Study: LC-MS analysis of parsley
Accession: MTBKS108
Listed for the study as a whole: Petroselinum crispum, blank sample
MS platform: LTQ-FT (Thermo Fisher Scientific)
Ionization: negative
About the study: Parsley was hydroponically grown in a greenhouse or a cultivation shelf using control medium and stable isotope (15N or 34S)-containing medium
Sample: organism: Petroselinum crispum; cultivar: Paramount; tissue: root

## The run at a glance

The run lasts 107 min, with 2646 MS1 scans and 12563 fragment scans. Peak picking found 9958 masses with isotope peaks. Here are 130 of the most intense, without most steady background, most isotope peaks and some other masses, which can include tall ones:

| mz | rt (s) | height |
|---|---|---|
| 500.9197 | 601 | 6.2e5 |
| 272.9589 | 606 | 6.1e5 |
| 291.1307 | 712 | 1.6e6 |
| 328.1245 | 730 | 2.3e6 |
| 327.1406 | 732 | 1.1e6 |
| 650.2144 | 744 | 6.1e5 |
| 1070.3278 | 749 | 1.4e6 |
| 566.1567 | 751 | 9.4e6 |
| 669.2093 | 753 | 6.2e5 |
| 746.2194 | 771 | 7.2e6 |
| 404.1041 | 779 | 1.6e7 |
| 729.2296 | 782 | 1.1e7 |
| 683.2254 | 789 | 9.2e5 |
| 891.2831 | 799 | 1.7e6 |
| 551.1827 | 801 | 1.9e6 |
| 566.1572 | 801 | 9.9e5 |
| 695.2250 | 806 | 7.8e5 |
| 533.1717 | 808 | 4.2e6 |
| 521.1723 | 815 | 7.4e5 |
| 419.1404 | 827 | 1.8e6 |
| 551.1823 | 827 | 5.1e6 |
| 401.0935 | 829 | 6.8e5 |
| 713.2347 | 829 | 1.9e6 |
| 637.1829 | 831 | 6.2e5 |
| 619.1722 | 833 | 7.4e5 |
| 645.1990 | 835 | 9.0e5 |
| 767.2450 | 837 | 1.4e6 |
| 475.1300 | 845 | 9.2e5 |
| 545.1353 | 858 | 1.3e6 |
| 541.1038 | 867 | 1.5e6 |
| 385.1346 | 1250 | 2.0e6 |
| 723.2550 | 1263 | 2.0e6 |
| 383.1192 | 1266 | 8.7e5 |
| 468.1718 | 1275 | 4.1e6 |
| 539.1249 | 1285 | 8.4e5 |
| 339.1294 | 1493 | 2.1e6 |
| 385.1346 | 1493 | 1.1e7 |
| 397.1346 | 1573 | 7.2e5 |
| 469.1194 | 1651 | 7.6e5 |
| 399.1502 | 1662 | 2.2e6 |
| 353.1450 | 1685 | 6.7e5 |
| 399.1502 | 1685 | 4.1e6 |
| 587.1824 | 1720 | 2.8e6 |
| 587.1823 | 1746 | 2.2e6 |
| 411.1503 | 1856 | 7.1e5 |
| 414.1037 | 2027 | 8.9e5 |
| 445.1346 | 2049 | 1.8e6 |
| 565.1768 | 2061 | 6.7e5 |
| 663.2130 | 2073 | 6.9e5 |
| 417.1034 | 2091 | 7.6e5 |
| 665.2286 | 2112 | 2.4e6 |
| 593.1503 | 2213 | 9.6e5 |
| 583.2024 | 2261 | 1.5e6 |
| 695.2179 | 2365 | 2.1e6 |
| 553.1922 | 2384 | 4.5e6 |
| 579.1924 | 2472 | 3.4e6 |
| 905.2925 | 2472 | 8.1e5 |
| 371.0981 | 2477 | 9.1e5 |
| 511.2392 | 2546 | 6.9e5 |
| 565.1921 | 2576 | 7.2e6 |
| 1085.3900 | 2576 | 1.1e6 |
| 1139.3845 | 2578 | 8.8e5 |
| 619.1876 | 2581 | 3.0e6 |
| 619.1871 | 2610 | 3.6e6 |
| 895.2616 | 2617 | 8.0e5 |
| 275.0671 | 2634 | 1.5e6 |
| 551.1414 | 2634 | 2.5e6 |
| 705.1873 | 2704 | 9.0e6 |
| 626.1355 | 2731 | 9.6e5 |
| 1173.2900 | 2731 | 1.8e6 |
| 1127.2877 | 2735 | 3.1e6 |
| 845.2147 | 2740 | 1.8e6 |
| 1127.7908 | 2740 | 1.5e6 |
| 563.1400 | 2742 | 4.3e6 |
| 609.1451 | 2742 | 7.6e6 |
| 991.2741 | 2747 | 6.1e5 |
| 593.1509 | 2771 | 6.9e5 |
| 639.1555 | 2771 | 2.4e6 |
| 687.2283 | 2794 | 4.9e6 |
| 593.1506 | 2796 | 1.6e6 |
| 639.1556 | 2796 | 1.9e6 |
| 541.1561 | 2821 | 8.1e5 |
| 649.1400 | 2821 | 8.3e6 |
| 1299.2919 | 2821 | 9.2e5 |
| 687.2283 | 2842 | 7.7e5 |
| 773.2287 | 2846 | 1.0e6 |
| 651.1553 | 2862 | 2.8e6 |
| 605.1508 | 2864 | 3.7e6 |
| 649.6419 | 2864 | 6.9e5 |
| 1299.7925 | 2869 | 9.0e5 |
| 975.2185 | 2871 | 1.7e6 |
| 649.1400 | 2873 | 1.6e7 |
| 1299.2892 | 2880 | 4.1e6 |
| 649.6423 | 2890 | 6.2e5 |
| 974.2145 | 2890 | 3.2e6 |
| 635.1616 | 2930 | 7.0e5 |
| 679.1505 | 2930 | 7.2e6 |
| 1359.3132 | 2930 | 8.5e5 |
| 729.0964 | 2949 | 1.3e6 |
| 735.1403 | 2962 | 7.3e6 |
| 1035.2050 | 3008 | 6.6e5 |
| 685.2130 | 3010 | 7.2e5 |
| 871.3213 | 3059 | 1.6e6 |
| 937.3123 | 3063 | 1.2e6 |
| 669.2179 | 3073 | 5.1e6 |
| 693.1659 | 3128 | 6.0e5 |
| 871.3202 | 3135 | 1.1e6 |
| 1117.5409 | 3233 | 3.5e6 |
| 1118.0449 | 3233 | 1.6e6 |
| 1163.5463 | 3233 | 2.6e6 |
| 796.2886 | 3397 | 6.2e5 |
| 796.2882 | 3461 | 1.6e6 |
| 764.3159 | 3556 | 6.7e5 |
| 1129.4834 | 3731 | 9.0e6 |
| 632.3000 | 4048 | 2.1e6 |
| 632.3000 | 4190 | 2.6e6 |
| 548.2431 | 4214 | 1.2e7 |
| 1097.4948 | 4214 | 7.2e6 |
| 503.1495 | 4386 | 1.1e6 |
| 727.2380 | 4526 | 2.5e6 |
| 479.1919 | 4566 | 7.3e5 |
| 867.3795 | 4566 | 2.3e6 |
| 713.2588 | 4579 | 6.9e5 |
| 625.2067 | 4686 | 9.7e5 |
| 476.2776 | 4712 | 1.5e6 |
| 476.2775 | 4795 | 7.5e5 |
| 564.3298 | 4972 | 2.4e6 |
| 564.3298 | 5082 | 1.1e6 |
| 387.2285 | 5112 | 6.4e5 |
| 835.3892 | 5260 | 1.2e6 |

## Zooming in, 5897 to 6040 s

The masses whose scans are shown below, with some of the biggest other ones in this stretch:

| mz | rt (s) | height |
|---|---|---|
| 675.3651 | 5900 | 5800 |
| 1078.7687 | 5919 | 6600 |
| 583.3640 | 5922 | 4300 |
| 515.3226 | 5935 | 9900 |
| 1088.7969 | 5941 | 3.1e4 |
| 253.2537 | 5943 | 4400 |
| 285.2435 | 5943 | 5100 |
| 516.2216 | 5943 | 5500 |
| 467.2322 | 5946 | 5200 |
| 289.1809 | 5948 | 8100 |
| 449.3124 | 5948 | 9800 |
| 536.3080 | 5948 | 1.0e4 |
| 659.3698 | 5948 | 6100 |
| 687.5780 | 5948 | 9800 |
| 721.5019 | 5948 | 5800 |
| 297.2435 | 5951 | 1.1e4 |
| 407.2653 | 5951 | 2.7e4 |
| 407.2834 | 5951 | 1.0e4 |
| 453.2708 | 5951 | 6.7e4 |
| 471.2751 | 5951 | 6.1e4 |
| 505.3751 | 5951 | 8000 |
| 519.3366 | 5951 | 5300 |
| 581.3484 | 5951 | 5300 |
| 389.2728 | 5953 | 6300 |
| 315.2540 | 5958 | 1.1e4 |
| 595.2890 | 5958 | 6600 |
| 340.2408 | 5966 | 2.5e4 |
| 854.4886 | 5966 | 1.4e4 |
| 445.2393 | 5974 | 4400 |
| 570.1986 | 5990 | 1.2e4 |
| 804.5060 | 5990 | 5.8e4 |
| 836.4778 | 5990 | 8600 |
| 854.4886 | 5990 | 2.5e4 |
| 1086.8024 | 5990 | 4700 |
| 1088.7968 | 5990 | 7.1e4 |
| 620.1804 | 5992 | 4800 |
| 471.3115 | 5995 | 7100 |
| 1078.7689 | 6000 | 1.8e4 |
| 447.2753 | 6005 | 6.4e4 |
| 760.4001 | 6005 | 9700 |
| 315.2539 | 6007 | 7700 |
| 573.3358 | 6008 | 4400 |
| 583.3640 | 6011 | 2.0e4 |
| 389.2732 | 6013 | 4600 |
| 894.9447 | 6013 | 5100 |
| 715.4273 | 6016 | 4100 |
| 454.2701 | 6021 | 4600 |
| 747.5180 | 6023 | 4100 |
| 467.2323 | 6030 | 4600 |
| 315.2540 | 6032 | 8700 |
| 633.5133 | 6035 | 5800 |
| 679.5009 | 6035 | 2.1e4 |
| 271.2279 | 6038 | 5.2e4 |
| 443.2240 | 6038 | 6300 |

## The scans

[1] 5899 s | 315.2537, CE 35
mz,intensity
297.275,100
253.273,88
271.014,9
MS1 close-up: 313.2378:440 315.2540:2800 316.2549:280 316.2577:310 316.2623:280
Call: Ion formula probably C18H35O4-. Much of the strong signal is not assigned to this ion.

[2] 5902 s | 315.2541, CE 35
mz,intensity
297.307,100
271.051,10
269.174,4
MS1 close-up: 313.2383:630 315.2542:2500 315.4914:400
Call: Ion formula probably C18H35O4-. Much of the strong signal is not assigned to this ion.

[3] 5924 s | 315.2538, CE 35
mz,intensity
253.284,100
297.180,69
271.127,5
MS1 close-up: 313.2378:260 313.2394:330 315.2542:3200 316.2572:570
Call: Ion formula probably C18H35O4-. Much of the strong signal is not assigned to this ion.

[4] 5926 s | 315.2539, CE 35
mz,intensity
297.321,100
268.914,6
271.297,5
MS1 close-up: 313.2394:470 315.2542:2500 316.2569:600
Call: Composition C18H35O4-; not identified further. This scan alone may not settle the call. Much of the strong signal is not assigned to this ion.

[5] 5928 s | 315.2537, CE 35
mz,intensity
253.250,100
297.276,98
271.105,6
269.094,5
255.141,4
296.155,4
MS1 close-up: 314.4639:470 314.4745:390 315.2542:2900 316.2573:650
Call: Composition C18H35O4-; not identified further. This scan alone may not settle the call. Much of the strong signal is not assigned to this ion.

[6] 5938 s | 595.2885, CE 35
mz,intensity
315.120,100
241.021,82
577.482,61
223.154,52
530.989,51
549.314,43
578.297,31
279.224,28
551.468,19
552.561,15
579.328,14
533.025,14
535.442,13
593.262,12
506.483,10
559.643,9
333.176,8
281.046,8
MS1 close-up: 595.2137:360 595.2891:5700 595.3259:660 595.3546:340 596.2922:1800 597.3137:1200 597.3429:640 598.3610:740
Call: Ion formula probably C27H48O12P-. Much of the strong signal is not assigned to this ion.

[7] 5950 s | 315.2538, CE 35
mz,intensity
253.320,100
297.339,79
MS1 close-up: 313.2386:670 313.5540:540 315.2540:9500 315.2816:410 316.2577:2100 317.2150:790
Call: Ion formula probably C18H35O4-. Much of the strong signal is not assigned to this ion.

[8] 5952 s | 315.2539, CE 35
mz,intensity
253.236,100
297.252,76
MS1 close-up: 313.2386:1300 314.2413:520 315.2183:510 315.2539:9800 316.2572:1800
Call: Ion formula probably C18H35O4-.

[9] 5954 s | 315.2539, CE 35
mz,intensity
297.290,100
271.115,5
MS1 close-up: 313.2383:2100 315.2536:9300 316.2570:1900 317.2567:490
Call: Ion formula probably C18H35O4-. Much of the strong signal is not assigned to this ion.

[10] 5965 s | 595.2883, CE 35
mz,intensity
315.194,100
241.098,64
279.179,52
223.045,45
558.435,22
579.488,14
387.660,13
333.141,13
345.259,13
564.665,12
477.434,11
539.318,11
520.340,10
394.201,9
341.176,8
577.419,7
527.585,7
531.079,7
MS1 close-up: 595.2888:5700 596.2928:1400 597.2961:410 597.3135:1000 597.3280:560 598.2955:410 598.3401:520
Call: Unassigned.

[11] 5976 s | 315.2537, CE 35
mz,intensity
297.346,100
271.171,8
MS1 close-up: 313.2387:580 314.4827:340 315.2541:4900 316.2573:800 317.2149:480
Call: Ion formula probably C18H35O4-. Much of the strong signal is not assigned to this ion.

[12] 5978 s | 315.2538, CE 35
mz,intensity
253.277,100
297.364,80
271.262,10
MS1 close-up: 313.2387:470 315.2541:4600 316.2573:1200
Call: Ion formula probably C18H35O4-. Much of the strong signal is not assigned to this ion.

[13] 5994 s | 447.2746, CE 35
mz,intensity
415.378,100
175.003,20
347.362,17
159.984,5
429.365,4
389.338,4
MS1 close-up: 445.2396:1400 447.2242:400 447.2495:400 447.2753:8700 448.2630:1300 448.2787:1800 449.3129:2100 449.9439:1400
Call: Composition C26H39O6-; not identified further. This scan alone may not settle the call. Much of the strong signal is not assigned to this ion.

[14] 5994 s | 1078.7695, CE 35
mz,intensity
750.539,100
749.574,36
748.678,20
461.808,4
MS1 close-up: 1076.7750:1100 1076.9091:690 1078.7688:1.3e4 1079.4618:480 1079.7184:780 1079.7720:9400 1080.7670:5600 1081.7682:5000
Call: Ion formula probably C61H109NO12P-.

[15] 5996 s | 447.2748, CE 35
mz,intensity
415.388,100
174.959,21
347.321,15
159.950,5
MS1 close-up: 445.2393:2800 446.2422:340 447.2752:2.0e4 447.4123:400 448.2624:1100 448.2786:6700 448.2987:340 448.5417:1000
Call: Composition C26H39O6-; not identified further. This scan alone may not settle the call. Much of the strong signal is not assigned to this ion.

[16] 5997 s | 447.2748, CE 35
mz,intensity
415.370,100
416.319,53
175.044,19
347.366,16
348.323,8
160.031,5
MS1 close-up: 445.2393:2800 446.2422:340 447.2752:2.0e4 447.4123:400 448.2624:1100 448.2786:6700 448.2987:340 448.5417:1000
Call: Composition C26H39O6-; not identified further. This scan alone may not settle the call. Much of the strong signal is not assigned to this ion.

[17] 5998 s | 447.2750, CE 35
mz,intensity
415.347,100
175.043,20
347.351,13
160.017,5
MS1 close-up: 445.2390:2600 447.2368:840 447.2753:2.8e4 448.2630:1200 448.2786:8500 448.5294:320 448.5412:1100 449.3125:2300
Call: Composition C26H39O6-; not identified further. This scan alone may not settle the call. Much of the strong signal is not assigned to this ion.

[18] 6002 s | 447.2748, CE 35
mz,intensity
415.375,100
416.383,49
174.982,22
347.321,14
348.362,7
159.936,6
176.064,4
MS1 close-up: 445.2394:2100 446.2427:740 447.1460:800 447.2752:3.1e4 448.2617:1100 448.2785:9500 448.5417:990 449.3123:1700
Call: Composition C26H39O6-; not identified further. This scan alone may not settle the call. Much of the strong signal is not assigned to this ion.

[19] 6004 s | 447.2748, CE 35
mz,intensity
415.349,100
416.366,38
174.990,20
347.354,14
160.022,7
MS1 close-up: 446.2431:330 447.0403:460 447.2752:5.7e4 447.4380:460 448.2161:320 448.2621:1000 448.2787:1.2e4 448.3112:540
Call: Composition C26H39O6-; not identified further. This scan alone may not settle the call. Much of the strong signal is not assigned to this ion.

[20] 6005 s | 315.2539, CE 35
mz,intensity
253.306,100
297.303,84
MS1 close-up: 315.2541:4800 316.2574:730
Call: Ion formula probably C18H35O4-. Much of the strong signal is not assigned to this ion.

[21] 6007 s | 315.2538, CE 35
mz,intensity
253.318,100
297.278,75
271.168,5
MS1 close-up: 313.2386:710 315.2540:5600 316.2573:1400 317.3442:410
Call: Ion formula probably C18H35O4-. Much of the strong signal is not assigned to this ion.

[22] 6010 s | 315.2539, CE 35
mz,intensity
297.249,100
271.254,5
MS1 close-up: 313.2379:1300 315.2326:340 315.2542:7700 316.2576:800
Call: Likely formula C18H36O4 ([M-H]-, ion C18H35O4-). Much of the strong signal is not assigned to this ion.

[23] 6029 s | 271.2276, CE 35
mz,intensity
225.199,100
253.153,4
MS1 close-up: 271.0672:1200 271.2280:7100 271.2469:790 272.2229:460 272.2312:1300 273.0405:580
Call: Ion formula probably C16H31O3-. Much of the strong signal is not assigned to this ion.

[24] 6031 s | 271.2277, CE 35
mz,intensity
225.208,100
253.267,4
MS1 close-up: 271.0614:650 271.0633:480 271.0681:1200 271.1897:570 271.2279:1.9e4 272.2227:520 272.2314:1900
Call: Ion formula probably C16H31O3-. This scan alone may not settle the call. Much of the strong signal is not assigned to this ion.

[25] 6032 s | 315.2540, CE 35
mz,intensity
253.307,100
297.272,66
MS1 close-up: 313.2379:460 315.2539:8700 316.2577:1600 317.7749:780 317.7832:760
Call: Ion formula probably C18H35O4-. Much of the strong signal is not assigned to this ion.

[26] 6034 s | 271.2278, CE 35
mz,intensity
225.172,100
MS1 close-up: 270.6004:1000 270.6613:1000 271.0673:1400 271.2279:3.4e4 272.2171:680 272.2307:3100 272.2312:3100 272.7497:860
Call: Ion formula probably C16H31O3-. This scan alone may not settle the call. Much of the strong signal is not assigned to this ion.

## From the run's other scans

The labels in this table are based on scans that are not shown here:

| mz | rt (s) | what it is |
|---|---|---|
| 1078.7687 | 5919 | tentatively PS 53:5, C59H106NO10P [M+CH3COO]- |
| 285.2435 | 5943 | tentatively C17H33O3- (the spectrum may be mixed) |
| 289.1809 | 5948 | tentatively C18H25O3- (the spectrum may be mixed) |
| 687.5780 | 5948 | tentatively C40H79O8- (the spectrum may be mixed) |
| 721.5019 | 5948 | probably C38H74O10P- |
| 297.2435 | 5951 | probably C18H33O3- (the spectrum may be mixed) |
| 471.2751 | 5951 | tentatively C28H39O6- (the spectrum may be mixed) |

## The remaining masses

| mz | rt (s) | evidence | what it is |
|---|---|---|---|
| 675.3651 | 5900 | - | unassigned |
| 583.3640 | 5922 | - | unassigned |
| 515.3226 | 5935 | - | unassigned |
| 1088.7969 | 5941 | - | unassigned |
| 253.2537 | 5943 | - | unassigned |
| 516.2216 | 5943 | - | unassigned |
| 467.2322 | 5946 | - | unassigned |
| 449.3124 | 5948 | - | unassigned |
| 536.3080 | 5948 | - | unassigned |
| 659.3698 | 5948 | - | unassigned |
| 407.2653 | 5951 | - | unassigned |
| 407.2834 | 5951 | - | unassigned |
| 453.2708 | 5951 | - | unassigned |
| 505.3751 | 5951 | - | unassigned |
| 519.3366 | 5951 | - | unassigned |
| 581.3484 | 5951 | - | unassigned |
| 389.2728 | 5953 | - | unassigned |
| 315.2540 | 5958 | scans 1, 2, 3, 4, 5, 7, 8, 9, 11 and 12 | tentatively C18H35O4- (the spectrum may be mixed) |
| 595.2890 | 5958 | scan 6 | tentatively C27H48O12P- (the spectrum may be mixed) |
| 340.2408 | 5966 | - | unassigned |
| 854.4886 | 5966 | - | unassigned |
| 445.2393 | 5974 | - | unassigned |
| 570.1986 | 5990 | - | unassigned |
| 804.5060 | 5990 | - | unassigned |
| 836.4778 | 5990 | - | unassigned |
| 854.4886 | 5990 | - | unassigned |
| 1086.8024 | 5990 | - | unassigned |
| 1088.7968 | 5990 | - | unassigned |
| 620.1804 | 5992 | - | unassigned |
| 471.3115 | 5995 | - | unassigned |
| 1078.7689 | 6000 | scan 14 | tentatively C61H109NO12P- |
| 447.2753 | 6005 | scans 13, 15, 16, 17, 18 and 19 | probably C26H39O6- (the spectrum may be mixed) |
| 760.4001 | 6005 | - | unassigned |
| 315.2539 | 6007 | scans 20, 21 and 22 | probably C18H36O4 [M-H]- (the spectrum may be mixed) |
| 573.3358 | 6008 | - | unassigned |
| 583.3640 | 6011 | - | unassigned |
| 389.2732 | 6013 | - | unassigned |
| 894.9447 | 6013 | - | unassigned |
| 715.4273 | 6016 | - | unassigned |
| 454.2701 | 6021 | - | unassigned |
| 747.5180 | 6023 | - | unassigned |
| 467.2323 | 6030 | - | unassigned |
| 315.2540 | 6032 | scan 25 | tentatively C18H35O4- (the spectrum may be mixed) |
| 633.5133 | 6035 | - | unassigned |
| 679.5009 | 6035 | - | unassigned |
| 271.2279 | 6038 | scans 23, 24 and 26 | tentatively C16H31O3- (the spectrum may be mixed) |
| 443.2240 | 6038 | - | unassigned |